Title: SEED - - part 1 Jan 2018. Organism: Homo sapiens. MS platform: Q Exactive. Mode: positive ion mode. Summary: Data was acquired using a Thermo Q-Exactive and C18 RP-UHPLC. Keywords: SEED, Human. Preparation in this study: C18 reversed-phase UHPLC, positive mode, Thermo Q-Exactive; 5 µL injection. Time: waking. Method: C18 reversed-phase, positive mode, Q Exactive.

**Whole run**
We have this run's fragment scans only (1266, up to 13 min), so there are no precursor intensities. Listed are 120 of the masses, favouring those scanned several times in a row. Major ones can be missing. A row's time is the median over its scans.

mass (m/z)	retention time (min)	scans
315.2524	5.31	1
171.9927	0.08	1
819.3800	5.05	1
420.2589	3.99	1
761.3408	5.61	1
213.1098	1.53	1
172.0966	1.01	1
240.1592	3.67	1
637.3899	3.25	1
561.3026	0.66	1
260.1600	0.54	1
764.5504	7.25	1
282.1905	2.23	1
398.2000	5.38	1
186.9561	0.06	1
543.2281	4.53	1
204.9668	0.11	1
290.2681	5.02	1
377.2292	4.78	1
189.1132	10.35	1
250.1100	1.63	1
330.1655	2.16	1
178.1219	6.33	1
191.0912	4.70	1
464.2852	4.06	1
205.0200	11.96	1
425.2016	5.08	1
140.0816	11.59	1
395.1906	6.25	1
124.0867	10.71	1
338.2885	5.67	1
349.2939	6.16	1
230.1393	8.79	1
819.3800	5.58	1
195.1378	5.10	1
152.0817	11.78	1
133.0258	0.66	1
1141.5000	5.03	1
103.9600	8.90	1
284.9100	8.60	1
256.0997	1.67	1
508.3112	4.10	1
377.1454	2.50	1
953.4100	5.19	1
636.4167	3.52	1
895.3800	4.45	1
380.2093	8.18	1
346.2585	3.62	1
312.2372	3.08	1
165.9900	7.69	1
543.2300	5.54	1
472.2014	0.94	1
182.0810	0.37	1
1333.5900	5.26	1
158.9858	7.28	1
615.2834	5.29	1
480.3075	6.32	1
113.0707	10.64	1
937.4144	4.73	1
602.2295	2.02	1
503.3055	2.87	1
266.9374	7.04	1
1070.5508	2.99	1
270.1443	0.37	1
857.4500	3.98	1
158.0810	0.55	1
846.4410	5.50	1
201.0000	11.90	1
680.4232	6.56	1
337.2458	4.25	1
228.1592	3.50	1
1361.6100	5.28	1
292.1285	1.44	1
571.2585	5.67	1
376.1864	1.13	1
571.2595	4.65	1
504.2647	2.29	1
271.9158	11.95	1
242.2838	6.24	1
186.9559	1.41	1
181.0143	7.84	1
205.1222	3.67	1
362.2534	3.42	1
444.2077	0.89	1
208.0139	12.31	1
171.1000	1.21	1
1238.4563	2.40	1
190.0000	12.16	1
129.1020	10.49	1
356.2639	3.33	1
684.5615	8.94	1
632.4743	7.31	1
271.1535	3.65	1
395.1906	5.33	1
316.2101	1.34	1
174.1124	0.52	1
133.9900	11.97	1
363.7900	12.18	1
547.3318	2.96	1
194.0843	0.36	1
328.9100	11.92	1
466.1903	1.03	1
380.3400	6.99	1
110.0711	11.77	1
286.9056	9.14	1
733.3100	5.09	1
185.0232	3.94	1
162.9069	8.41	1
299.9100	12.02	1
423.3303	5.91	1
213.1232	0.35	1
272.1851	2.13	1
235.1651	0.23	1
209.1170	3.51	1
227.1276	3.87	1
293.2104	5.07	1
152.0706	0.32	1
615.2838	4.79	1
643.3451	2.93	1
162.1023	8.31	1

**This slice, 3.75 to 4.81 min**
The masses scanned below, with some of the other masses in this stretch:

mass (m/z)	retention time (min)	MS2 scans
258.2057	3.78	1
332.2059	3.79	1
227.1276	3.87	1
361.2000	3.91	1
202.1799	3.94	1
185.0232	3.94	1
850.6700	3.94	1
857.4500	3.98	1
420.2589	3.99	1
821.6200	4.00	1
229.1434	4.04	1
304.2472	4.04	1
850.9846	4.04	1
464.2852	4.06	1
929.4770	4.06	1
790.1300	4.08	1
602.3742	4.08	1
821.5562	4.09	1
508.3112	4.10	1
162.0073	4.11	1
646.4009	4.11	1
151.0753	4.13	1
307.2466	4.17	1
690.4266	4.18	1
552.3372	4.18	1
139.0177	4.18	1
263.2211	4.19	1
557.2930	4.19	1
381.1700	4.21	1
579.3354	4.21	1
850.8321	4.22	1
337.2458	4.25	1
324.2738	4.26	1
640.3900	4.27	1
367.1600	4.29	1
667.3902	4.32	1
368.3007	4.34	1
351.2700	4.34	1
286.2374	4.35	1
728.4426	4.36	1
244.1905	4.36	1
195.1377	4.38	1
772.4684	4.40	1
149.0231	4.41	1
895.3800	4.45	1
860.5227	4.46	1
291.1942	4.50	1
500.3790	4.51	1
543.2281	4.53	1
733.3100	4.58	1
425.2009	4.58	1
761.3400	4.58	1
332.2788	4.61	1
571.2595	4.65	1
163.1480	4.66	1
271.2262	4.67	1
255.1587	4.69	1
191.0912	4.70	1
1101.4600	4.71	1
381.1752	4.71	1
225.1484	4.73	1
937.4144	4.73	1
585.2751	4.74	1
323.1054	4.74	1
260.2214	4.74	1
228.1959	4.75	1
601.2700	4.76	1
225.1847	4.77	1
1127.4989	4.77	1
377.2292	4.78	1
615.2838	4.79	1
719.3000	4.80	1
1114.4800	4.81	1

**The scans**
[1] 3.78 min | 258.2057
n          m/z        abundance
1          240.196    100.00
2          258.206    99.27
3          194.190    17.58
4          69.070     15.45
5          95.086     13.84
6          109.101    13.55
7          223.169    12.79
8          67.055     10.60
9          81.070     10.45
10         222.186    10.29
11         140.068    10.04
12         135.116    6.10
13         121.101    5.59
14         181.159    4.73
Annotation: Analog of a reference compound (CCCC(C)CC(CN)CC(=O)O); mass difference +70.0419, +C4H6O. Ion C14H28NO3+, neutral C14H27NO3. The formula is firmer than the structure.
Assigned peaks:
  67.055: C5H7+
  69.070: C5H9+
  81.070: C6H9+
  95.086: C7H11+
  109.101: C8H13+
  135.116: C10H15+
  181.159: C12H21O+ loss of C2H7NO2
  222.186: C14H24NO+ loss of 2 H2O
  223.169: C14H23O2+ loss of H2O + NH3
  240.196: C14H26NO2+ loss of H2O
  258.206: precursor

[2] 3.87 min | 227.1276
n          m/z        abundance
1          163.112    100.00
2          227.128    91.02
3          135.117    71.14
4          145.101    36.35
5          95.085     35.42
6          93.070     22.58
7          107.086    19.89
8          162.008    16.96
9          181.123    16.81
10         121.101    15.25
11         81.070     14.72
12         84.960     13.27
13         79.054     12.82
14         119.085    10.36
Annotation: Ion C12H19O4+, likely [M+H]+ of C12H18O4; structure open. Estimated probability 0.91.
Assigned peaks:
  79.054: C6H7+
  81.070: C6H9+
  93.070: C7H9+
  95.085: C7H11+
  107.086: C8H11+
  119.085: C9H11+
  121.101: C9H13+
  135.117: C10H15+ loss of C2H4O4
  145.101: C11H13+
  163.112: C11H15O+ loss of CH2O2 + H2O
  181.123: C11H17O2+ loss of CH2O2
  227.128: precursor

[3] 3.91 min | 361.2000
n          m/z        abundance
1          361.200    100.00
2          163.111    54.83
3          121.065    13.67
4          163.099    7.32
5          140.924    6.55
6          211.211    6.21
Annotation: The ion is C21H29O5+. Estimated probability 0.91.
Assigned peaks:
  121.065: C8H9O+
  163.111: C11H15O+
  361.200: precursor

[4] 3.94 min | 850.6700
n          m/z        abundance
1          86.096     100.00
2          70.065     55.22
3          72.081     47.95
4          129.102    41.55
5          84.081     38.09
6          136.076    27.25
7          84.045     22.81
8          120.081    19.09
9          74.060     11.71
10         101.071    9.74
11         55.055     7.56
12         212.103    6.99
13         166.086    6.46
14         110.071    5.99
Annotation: Fragments with one fitting formula: 136.076 C8H10NO+, 129.102 C6H13N2O+, 120.081 C8H10N+, 110.071 C5H8N3+, 101.071 C4H9N2O+, 86.096 C5H12N+, 84.081 C5H10N+, 84.045 C4H6NO+, 74.060 C3H8NO+, 72.081 C4H10N+, 70.065 C4H8N+, 55.055 C4H7+. Possible markers: 136.076 (tyrosine immonium), 120.081 (phenylalanine immonium), 86.096 (leucine or isoleucine immonium). No formula scored well. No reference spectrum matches.

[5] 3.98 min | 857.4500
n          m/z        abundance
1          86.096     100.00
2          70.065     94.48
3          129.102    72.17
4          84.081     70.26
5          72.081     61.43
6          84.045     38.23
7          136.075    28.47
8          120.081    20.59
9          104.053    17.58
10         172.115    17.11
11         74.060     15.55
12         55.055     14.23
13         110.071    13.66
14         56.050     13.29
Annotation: Fragments with one fitting formula: 136.075 C8H10NO+, 129.102 C6H13N2O+, 120.081 C8H10N+, 86.096 C5H12N+, 84.081 C5H10N+, 84.045 C4H6NO+, 74.060 C3H8NO+, 72.081 C4H10N+, 70.065 C4H8N+, 56.050 C3H6N+, 55.055 C4H7+. Possible markers: 136.075 (tyrosine immonium), 120.081 (phenylalanine immonium), 86.096 (leucine or isoleucine immonium). No formula scored well. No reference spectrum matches.

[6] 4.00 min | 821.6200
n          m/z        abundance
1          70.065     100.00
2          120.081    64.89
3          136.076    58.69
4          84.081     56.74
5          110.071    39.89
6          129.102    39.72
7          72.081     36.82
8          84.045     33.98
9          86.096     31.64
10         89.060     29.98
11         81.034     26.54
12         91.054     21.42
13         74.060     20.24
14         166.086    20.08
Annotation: Fragments with one fitting formula: 136.076 C8H10NO+, 129.102 C6H13N2O+, 120.081 C8H10N+, 91.054 C7H7+, 89.060 C4H9O2+, 86.096 C5H12N+, 84.081 C5H10N+, 84.045 C4H6NO+, 81.034 C5H5O+, 74.060 C3H8NO+, 72.081 C4H10N+, 70.065 C4H8N+. Possible markers: 136.076 (tyrosine immonium), 120.081 (phenylalanine immonium), 91.054 (benzyl or tropylium). No formula scored well. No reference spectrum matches.

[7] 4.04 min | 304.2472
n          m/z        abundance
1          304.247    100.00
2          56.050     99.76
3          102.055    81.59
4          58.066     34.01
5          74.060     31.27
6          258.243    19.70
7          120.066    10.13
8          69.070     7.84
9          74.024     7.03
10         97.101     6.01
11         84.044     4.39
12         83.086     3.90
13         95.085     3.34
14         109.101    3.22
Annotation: Ion C16H34NO4+, likely [M+H]+ of C16H33NO4; structure open. Estimated probability 0.83.
Assigned peaks:
  56.050: C3H6N+
  58.066: C3H8N+
  69.070: C5H9+
  74.024: C2H4NO2+
  74.060: C3H8NO+
  84.044: C4H6NO+
  97.101: C7H13+
  102.055: C4H8NO2+
  120.066: C4H10NO3+
  258.243: C15H32NO2+ loss of CH2O2
  304.247: precursor

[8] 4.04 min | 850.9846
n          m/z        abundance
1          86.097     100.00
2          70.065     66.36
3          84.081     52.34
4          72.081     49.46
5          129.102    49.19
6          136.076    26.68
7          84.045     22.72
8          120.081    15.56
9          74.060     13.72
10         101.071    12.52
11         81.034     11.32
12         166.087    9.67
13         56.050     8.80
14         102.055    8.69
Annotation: Fragments with one fitting formula: 166.087 C9H12NO2+, 136.076 C8H10NO+, 129.102 C6H13N2O+, 120.081 C8H10N+, 102.055 C4H8NO2+, 101.071 C4H9N2O+, 86.097 C5H12N+, 84.081 C5H10N+, 84.045 C4H6NO+, 81.034 C5H5O+, 74.060 C3H8NO+, 72.081 C4H10N+, 70.065 C4H8N+, 56.050 C3H6N+. Possible markers: 136.076 (tyrosine immonium), 120.081 (phenylalanine immonium), 86.097 (leucine or isoleucine immonium). No formula scored well. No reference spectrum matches.

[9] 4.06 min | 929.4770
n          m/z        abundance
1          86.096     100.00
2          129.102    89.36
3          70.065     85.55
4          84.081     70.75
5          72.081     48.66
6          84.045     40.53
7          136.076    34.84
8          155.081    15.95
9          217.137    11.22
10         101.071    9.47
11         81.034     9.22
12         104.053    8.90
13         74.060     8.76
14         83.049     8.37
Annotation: Fragments with one fitting formula: 155.081 C7H11N2O2+, 136.076 C8H10NO+, 129.102 C6H13N2O+, 101.071 C4H9N2O+, 86.096 C5H12N+, 84.081 C5H10N+, 84.045 C4H6NO+, 83.049 C5H7O+, 81.034 C5H5O+, 74.060 C3H8NO+, 72.081 C4H10N+, 70.065 C4H8N+. Possible markers: 136.076 (tyrosine immonium), 86.096 (leucine or isoleucine immonium), 84.081 (lysine or pipecolate immonium). No formula scored well. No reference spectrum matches.

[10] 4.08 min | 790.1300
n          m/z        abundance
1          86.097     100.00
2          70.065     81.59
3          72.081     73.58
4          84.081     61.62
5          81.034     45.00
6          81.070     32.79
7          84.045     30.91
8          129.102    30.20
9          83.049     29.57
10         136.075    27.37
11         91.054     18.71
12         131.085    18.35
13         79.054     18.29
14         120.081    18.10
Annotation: Fragments with one fitting formula: 131.085 C10H11+, 129.102 C6H13N2O+, 120.081 C8H10N+, 91.054 C7H7+, 86.097 C5H12N+, 84.081 C5H10N+, 84.045 C4H6NO+, 83.049 C5H7O+, 81.070 C6H9+, 81.034 C5H5O+, 79.054 C6H7+, 72.081 C4H10N+, 70.065 C4H8N+. Possible markers: 120.081 (phenylalanine immonium), 91.054 (benzyl or tropylium), 86.097 (leucine or isoleucine immonium). No formula scored well. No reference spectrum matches.

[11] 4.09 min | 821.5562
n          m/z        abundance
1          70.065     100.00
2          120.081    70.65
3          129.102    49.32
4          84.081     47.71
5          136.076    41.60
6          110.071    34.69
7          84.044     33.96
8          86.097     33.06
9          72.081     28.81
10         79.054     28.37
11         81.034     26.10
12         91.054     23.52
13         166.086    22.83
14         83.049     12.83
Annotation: Fragments with one fitting formula: 136.076 C8H10NO+, 129.102 C6H13N2O+, 120.081 C8H10N+, 91.054 C7H7+, 86.097 C5H12N+, 84.081 C5H10N+, 84.044 C4H6NO+, 83.049 C5H7O+, 81.034 C5H5O+, 79.054 C6H7+, 72.081 C4H10N+, 70.065 C4H8N+. Possible markers: 136.076 (tyrosine immonium), 120.081 (phenylalanine immonium), 91.054 (benzyl or tropylium). No formula scored well. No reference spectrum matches.

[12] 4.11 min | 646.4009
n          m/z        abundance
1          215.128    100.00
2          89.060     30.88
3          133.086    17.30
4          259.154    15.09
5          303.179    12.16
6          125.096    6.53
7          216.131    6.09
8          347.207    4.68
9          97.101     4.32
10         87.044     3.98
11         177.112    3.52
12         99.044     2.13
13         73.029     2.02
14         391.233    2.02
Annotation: Ion C29H60NO14+, likely [M+NH4]+ of C29H56O14; structure open. Estimated probability 0.99.
Assigned peaks:
  89.060: C4H9O2+
  97.101: C7H13+
  125.096: C8H13O+
  133.086: C6H13O3+
  215.128: C11H19O4+
  259.154: C13H23O5+
  303.179: C15H27O6+
  347.207: C17H31O7+
Possible structures for C29H56O14 [M+NH4]+ (probability):
  16% O=C(O)CCCCCCCC(=O)OCCOCCOCCOCCOCCOCCOCCOCCOCCOCCO (in silico)
  84% other

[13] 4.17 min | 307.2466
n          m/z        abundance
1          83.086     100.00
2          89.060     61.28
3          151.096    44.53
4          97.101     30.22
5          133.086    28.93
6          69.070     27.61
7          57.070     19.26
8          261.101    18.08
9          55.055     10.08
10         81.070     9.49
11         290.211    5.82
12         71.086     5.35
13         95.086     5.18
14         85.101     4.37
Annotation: Ion C16H35O5+, likely [M+H]+ of C16H34O5; structure open. Estimated probability 0.91.
Assigned peaks:
  55.055: C4H7+
  57.070: C4H9+
  69.070: C5H9+
  71.086: C5H11+
  81.070: C6H9+
  83.086: C6H11+
  85.101: C6H13+
  89.060: C4H9O2+
  95.086: C7H11+
  97.101: C7H13+
  133.086: C6H13O3+
  151.096: C6H15O4+
Possible structures for C16H34O5 [M+H]+ (probability):
  13% 10-[2-[2-(2-hydroxyethoxy)ethoxy]ethoxy]decan-1-ol, OCCCCCCCCCCOCCOCCOCCO (in silico)
  87% other

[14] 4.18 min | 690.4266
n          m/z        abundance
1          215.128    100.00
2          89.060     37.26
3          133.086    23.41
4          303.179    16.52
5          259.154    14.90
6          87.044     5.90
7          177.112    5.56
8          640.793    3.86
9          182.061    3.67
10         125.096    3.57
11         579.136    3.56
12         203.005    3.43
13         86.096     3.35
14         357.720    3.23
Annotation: Ion C31H64NO15+, likely [M+NH4]+ of C31H60O15; structure open. Estimated probability 0.97.
Assigned peaks:
  87.044: C4H7O2+
  89.060: C4H9O2+
  133.086: C6H13O3+
  177.112: C8H17O4+
  215.128: C11H19O4+
  259.154: C13H23O5+
  303.179: C15H27O6+
Possible structures for C31H60O15 [M+NH4]+ (probability):
  20% O=C(O)CCCCCCCC(=O)OCCOCCOCCOCCOCCOCCOCCOCCOCCOCCOCCO (in silico)
  80% other

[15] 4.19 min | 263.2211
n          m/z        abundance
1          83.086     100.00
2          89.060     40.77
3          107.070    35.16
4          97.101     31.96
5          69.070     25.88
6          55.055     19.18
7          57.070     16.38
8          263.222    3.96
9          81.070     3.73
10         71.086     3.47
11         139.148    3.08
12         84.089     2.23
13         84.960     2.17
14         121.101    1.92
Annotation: Ion C14H31O4+, likely [M+H]+ of C14H30O4; structure open. Estimated probability 0.96.
Assigned peaks:
  55.055: C4H7+
  57.070: C4H9+
  69.070: C5H9+
  83.086: C6H11+
  97.101: C7H13+
  107.070: C4H11O3+
  263.222: precursor
Possible structures for C14H30O4 [M+H]+ (probability):
  8% 1-[2-(2-hydroxyethoxy)ethoxy]decan-2-ol, CCCCCCCCC(O)COCCOCCO
  7% OCCCCCCCCCCOCCOCCO (in silico)
  85% other

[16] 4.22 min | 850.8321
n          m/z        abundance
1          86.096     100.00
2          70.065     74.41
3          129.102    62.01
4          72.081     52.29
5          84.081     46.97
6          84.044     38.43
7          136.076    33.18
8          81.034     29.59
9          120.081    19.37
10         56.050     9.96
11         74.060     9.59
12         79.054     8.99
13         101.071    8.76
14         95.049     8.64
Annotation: Fragments with one fitting formula: 136.076 C8H10NO+, 129.102 C6H13N2O+, 120.081 C8H10N+, 101.071 C4H9N2O+, 95.049 C6H7O+, 86.096 C5H12N+, 84.081 C5H10N+, 84.044 C4H6NO+, 81.034 C5H5O+, 79.054 C6H7+, 74.060 C3H8NO+, 72.081 C4H10N+, 70.065 C4H8N+, 56.050 C3H6N+. Possible markers: 136.076 (tyrosine immonium), 120.081 (phenylalanine immonium), 86.096 (leucine or isoleucine immonium). No formula scored well. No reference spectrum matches.

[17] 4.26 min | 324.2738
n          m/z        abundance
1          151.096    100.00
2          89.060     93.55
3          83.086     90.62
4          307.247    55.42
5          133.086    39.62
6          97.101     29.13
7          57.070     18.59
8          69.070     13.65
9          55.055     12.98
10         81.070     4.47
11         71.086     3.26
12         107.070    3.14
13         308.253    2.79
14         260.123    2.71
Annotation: Ion C16H38NO5+, likely [M+NH4]+ of C16H34O5; structure open. Estimated probability 0.98.
Assigned peaks:
  55.055: C4H7+
  57.070: C4H9+
  69.070: C5H9+
  81.070: C6H9+
  83.086: C6H11+
  89.060: C4H9O2+
  97.101: C7H13+
  133.086: C6H13O3+
  151.096: C6H15O4+
  307.247: C16H35O5+ loss of NH3
Possible structures for C16H34O5 [M+NH4]+ (probability):
  15% 10-[2-[2-(2-hydroxyethoxy)ethoxy]ethoxy]decan-1-ol, OCCCCCCCCCCOCCOCCOCCO (in silico)
  5% 1-[2-[2-(2-hydroxyethoxy)ethoxy]ethoxy]decan-2-ol, CCCCCCCCC(O)COCCOCCOCCO
  80% other

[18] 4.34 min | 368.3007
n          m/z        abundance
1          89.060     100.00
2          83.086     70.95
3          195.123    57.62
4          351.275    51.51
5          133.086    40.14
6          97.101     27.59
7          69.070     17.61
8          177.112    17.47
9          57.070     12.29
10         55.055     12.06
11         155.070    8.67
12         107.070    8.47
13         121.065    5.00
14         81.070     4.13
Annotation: Ion C18H42NO6+, likely [M+NH4]+ of C18H38O6; structure open. Estimated probability 0.99.
Assigned peaks:
  55.055: C4H7+
  57.070: C4H9+
  69.070: C5H9+
  81.070: C6H9+
  83.086: C6H11+
  89.060: C4H9O2+
  97.101: C7H13+
  107.070: C4H11O3+
  121.065: C8H9O+
  133.086: C6H13O3+
  155.070: C8H11O3+
  177.112: C8H17O4+
  195.123: C8H19O5+
  351.275: C18H39O6+ loss of NH3
Possible structures for C18H38O6 [M+NH4]+ (probability):
  8% OCCCCCCCCCCOCCOCCOCCOCCO (in silico)
  3% 1-[2-[2-[2-(2-hydroxyethoxy)ethoxy]ethoxy]ethoxy]decan-2-ol, CCCCCCCCC(O)COCCOCCOCCOCCO
  89% other

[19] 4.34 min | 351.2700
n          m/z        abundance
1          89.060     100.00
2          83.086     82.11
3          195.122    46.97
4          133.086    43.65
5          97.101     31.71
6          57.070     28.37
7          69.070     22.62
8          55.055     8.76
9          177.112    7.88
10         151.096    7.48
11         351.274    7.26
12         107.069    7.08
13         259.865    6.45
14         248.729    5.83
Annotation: Fragments with one fitting formula: 133.086 C6H13O3+, 107.069 C4H11O3+, 97.101 C7H13+, 89.060 C4H9O2+, 83.086 C6H11+, 69.070 C5H9+, 57.070 C4H9+, 55.055 C4H7+. Possible markers: 133.086 (polyethylene glycol unit), 89.060 (polyethylene glycol unit). No formula scored well. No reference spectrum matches.

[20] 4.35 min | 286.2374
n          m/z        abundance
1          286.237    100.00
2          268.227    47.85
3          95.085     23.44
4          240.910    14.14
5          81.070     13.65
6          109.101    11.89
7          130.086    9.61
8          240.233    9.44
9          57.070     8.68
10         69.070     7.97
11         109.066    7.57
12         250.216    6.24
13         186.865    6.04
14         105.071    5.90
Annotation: Best ion formula, uncertain: C16H32NO3+. Estimated probability 0.76.
Assigned peaks:
  57.070: C4H9+
  69.070: C5H9+
  81.070: C6H9+
  95.085: C7H11+
  105.071: C8H9+
  109.066: C7H9O+
  109.101: C8H13+
  130.086: C6H12NO2+
  240.233: C15H30NO+ loss of CH2O2
  250.216: C16H28NO+ loss of 2 H2O
  268.227: C16H30NO2+ loss of H2O
  286.237: precursor

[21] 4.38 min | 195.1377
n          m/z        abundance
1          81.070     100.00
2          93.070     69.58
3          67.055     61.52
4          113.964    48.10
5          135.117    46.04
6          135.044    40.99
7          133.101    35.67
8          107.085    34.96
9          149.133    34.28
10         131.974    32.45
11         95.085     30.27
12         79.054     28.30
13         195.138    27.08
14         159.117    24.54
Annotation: The ion is C12H19O2+. Estimated probability 1.00.
Assigned peaks:
  67.055: C5H7+
  79.054: C6H7+
  81.070: C6H9+
  93.070: C7H9+
  95.085: C7H11+
  107.085: C8H11+ loss of C4H8O2
  133.101: C10H13+ loss of C2H6O2
  135.117: C10H15+ loss of C2H4O2
  149.133: C11H17+ loss of CH2O2
  159.117: C12H15+ loss of 2 H2O
  195.138: precursor

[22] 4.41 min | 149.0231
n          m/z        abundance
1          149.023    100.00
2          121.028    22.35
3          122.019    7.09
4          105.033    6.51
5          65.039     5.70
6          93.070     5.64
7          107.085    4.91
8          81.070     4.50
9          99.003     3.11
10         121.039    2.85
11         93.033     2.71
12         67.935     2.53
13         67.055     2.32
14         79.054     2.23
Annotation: The ion is C8H5O3+. Estimated probability 1.00.
Assigned peaks:
  65.039: C5H5+ loss of C3O3
  93.033: C6H5O+ loss of C2O2
  105.033: C7H5O+ loss of CO2
  121.028: C7H5O2+ loss of CO
  149.023: precursor

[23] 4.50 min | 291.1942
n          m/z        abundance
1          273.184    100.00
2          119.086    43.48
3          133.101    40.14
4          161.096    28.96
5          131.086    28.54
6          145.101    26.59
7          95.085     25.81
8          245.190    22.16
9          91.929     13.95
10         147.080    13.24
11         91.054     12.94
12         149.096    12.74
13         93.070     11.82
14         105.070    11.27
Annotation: The ion is C18H27O3+. Estimated probability 1.00.
Assigned peaks:
  91.054: C7H7+
  93.070: C7H9+
  95.085: C7H11+
  105.070: C8H9+
  119.086: C9H11+
  131.086: C10H11+
  133.101: C10H13+
  145.101: C11H13+
  147.080: C10H11O+
  149.096: C10H13O+
  161.096: C11H13O+
  245.190: C17H25O+ loss of CH2O2
  273.184: C18H25O2+ loss of H2O

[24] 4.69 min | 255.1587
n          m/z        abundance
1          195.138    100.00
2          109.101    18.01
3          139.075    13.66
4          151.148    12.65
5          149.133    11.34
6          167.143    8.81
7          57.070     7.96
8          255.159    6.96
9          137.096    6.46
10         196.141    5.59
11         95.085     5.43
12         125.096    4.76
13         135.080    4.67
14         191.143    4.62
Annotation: The ion is C14H23O4+. Estimated probability 0.99.
Assigned peaks:
  57.070: C4H9+
  95.085: C7H11+
  109.101: C8H13+
  125.096: C8H13O+
  135.080: C9H11O+
  137.096: C9H13O+
  139.075: C8H11O2+
  149.133: C11H17+
  151.148: C11H19+
  167.143: C11H19O+ loss of C3H4O3
  191.143: C13H19O+ loss of CH2O2 + H2O
  195.138: C12H19O2+ loss of C2H4O2
  255.159: precursor

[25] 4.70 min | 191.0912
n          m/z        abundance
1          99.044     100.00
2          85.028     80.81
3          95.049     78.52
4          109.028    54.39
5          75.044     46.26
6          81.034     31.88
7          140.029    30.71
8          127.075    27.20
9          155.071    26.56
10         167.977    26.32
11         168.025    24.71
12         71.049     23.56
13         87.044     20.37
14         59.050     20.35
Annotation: The ion is C8H15O5+. Estimated probability 0.93.
Assigned peaks:
  59.050: C3H7O+
  71.049: C4H7O+
  75.044: C3H7O2+
  81.034: C5H5O+
  85.028: C4H5O2+
  87.044: C4H7O2+
  95.049: C6H7O+
  99.044: C5H7O2+ loss of C3H8O3
  109.028: C6H5O2+
  127.075: C7H11O2+ loss of CH2O2 + H2O
  155.071: C8H11O3+ loss of 2 H2O
Possible structures (probability):
  6% COCC1OC(O)C(OC)C(O)C1O as [M+H-H2O]+
  3% 2,4-dimethoxy-6,8-dioxabicyclo[3.2.1]octan-3-ol, COC1C2COC(O2)C(OC)C1O as [M+H]+
  3% 3,6-di-O-methyl-glucose, COCC1OC(O)C(O)C(OC)C1O as [M+H-H2O]+
  88% other

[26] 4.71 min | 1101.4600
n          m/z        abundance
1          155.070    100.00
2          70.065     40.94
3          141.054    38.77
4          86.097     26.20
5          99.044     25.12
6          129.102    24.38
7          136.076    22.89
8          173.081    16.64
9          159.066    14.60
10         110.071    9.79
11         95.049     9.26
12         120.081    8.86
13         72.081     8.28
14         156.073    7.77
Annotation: Fragments with one fitting formula: 155.070 C8H11O3+, 141.054 C7H9O3+, 136.076 C8H10NO+, 129.102 C6H13N2O+, 120.081 C8H10N+, 110.071 C5H8N3+, 99.044 C5H7O2+, 95.049 C6H7O+, 86.097 C5H12N+, 72.081 C4H10N+, 70.065 C4H8N+. Possible markers: 136.076 (tyrosine immonium), 86.097 (leucine or isoleucine immonium), 70.065 (proline immonium). No formula scored well. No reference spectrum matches.

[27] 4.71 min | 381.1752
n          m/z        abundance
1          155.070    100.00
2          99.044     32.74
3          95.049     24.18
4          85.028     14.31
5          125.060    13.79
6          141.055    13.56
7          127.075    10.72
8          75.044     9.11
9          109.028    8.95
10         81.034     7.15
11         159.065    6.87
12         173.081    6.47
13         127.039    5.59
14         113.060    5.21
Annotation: The ion is C16H29O10+. Estimated probability 0.98.
Assigned peaks:
  75.044: C3H7O2+
  81.034: C5H5O+
  85.028: C4H5O2+
  95.049: C6H7O+
  99.044: C5H7O2+
  109.028: C6H5O2+
  113.060: C6H9O2+
  125.060: C7H9O2+
  127.039: C6H7O3+
  127.075: C7H11O2+
  141.055: C7H9O3+
  155.070: C8H11O3+
  159.065: C7H11O4+
  173.081: C8H13O4+

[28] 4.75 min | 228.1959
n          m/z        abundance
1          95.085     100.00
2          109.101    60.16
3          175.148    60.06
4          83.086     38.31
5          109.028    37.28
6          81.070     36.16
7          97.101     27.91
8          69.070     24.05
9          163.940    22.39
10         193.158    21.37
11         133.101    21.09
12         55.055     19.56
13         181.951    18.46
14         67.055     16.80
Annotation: The ion is C13H26NO2+. Estimated probability 1.00. Likely class: Fatty Acyls.
Assigned peaks:
  55.055: C4H7+
  67.055: C5H7+
  69.070: C5H9+
  81.070: C6H9+
  83.086: C6H11+
  95.085: C7H11+
  97.101: C7H13+
  109.101: C8H13+
  133.101: C10H13+
  175.148: C13H19+ loss of 2 H2O + NH3
  193.158: C13H21O+ loss of H2O + NH3

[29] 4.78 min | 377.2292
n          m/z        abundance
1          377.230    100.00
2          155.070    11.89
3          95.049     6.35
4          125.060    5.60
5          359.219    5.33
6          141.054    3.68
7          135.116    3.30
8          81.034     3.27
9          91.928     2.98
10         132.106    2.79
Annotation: [M+Na]+ of C20H34O5; best candidate, uncertain: alprostadil, CCCCCC(O)C=CC1C(O)CC(=O)C1CCCCCCC(=O)O. Estimated probability 0.62. Likely class: Fatty Acyls.
Assigned peaks:
  81.034: C5H5O+
  95.049: C6H7O+
  125.060: C7H9O2+
  135.116: C10H15+
  141.054: C7H9O3+
  155.070: C8H11O3+
  359.219: C20H32NaO4+ loss of H2O
  377.230: precursor
Possible structures for C20H34O5 [M+Na]+ (probability):
  62% alprostadil, CCCCCC(O)C=CC1C(O)CC(=O)C1CCCCCCC(=O)O
  10% 5-F2c-IsoP, CCCCCC=CCC1C(O)CC(O)C1C=CC(O)CCCC(=O)O
  10% Prostaglandin H1, CCCCCC(O)C=CC1C2CC(OO2)C1CCCCCCC(=O)O
  5% CCCCCC1C(O)CC(=O)C1C=CC(O)CCCCCCC(=O)O
  13% other

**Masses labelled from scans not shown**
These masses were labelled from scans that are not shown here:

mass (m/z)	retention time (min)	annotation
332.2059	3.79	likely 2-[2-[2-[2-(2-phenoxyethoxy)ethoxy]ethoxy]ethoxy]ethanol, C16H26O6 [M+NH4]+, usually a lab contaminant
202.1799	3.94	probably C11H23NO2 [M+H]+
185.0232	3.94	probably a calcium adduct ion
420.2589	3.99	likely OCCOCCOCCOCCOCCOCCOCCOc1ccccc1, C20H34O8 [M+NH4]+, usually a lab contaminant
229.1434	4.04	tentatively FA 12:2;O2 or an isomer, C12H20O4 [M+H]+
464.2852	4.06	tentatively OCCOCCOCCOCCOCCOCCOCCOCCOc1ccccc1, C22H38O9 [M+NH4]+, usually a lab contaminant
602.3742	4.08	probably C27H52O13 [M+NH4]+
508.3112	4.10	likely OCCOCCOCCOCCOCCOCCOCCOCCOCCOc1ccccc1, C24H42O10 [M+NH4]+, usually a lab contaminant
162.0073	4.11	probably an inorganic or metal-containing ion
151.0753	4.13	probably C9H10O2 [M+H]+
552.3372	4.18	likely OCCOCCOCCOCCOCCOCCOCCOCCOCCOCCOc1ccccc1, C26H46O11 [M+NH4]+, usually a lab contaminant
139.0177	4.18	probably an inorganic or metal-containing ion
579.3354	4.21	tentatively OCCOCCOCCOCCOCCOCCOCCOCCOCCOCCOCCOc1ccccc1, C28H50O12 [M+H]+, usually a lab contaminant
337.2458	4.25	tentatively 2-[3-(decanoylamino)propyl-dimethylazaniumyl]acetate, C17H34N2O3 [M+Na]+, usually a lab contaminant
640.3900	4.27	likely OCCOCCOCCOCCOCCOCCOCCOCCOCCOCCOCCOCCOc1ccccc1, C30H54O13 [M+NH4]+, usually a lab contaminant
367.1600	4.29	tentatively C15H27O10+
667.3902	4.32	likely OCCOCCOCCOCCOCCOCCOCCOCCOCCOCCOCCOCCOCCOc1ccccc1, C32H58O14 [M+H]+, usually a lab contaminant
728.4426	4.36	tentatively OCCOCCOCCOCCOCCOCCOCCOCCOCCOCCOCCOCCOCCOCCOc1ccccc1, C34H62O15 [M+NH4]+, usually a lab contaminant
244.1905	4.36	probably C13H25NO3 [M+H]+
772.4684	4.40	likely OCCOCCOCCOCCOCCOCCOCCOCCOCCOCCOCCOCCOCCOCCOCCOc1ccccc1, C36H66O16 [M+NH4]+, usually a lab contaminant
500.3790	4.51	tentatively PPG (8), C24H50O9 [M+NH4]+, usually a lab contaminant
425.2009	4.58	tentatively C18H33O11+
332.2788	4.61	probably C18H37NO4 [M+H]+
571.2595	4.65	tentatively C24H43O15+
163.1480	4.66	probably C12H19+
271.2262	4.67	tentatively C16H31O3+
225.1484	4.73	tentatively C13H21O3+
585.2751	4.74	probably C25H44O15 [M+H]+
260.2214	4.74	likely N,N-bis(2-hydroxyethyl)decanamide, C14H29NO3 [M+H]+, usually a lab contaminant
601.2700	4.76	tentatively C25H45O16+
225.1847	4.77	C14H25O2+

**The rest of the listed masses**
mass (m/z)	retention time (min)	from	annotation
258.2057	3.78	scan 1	C14H28NO3+
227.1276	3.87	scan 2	probably C12H18O4 [M+H]+
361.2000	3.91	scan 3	C21H29O5+
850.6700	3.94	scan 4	unlabelled
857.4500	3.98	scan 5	unlabelled
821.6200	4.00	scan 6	unlabelled
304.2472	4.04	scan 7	probably C16H33NO4 [M+H]+
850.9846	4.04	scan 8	unlabelled
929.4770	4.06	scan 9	unlabelled
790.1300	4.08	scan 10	unlabelled
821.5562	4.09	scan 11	unlabelled
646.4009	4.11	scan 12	probably C29H56O14 [M+NH4]+
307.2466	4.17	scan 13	probably C16H34O5 [M+H]+
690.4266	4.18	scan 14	probably C31H60O15 [M+NH4]+
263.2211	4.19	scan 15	probably C14H30O4 [M+H]+
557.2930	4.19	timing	probably [M+Na]+ of the molecule that gives 552.3372 (likely OCCOCCOCCOCCOCCOCCOCCOCCOCCOCCOc1ccccc1), usually a lab contaminant
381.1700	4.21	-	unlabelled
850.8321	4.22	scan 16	unlabelled
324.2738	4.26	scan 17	probably C16H34O5 [M+NH4]+
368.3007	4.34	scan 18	probably C18H38O6 [M+NH4]+
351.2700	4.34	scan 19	unlabelled
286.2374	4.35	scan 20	tentatively C16H32NO3+
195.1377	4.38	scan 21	C12H19O2+
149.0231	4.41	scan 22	C8H5O3+
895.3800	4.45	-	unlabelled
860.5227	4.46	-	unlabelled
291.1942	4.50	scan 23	C18H27O3+
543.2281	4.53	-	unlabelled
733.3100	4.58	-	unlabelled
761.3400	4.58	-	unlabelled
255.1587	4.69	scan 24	C14H23O4+
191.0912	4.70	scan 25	C8H15O5+
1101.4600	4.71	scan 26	unlabelled
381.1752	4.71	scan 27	C16H29O10+
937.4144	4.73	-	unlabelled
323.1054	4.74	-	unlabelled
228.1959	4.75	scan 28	C13H26NO2+
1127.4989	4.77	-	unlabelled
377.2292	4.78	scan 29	tentatively alprostadil, C20H34O5 [M+Na]+
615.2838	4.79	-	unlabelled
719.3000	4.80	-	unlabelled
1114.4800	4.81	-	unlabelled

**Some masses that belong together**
- At 4.18 min, 2 masses probably come from one molecule, likely OCCOCCOCCOCCOCCOCCOCCOCCOCCOCCOc1ccccc1 (C26H46O11), usually a lab contaminant: 552.3372 [M+NH4]+ and 557.2930 [M+Na]+.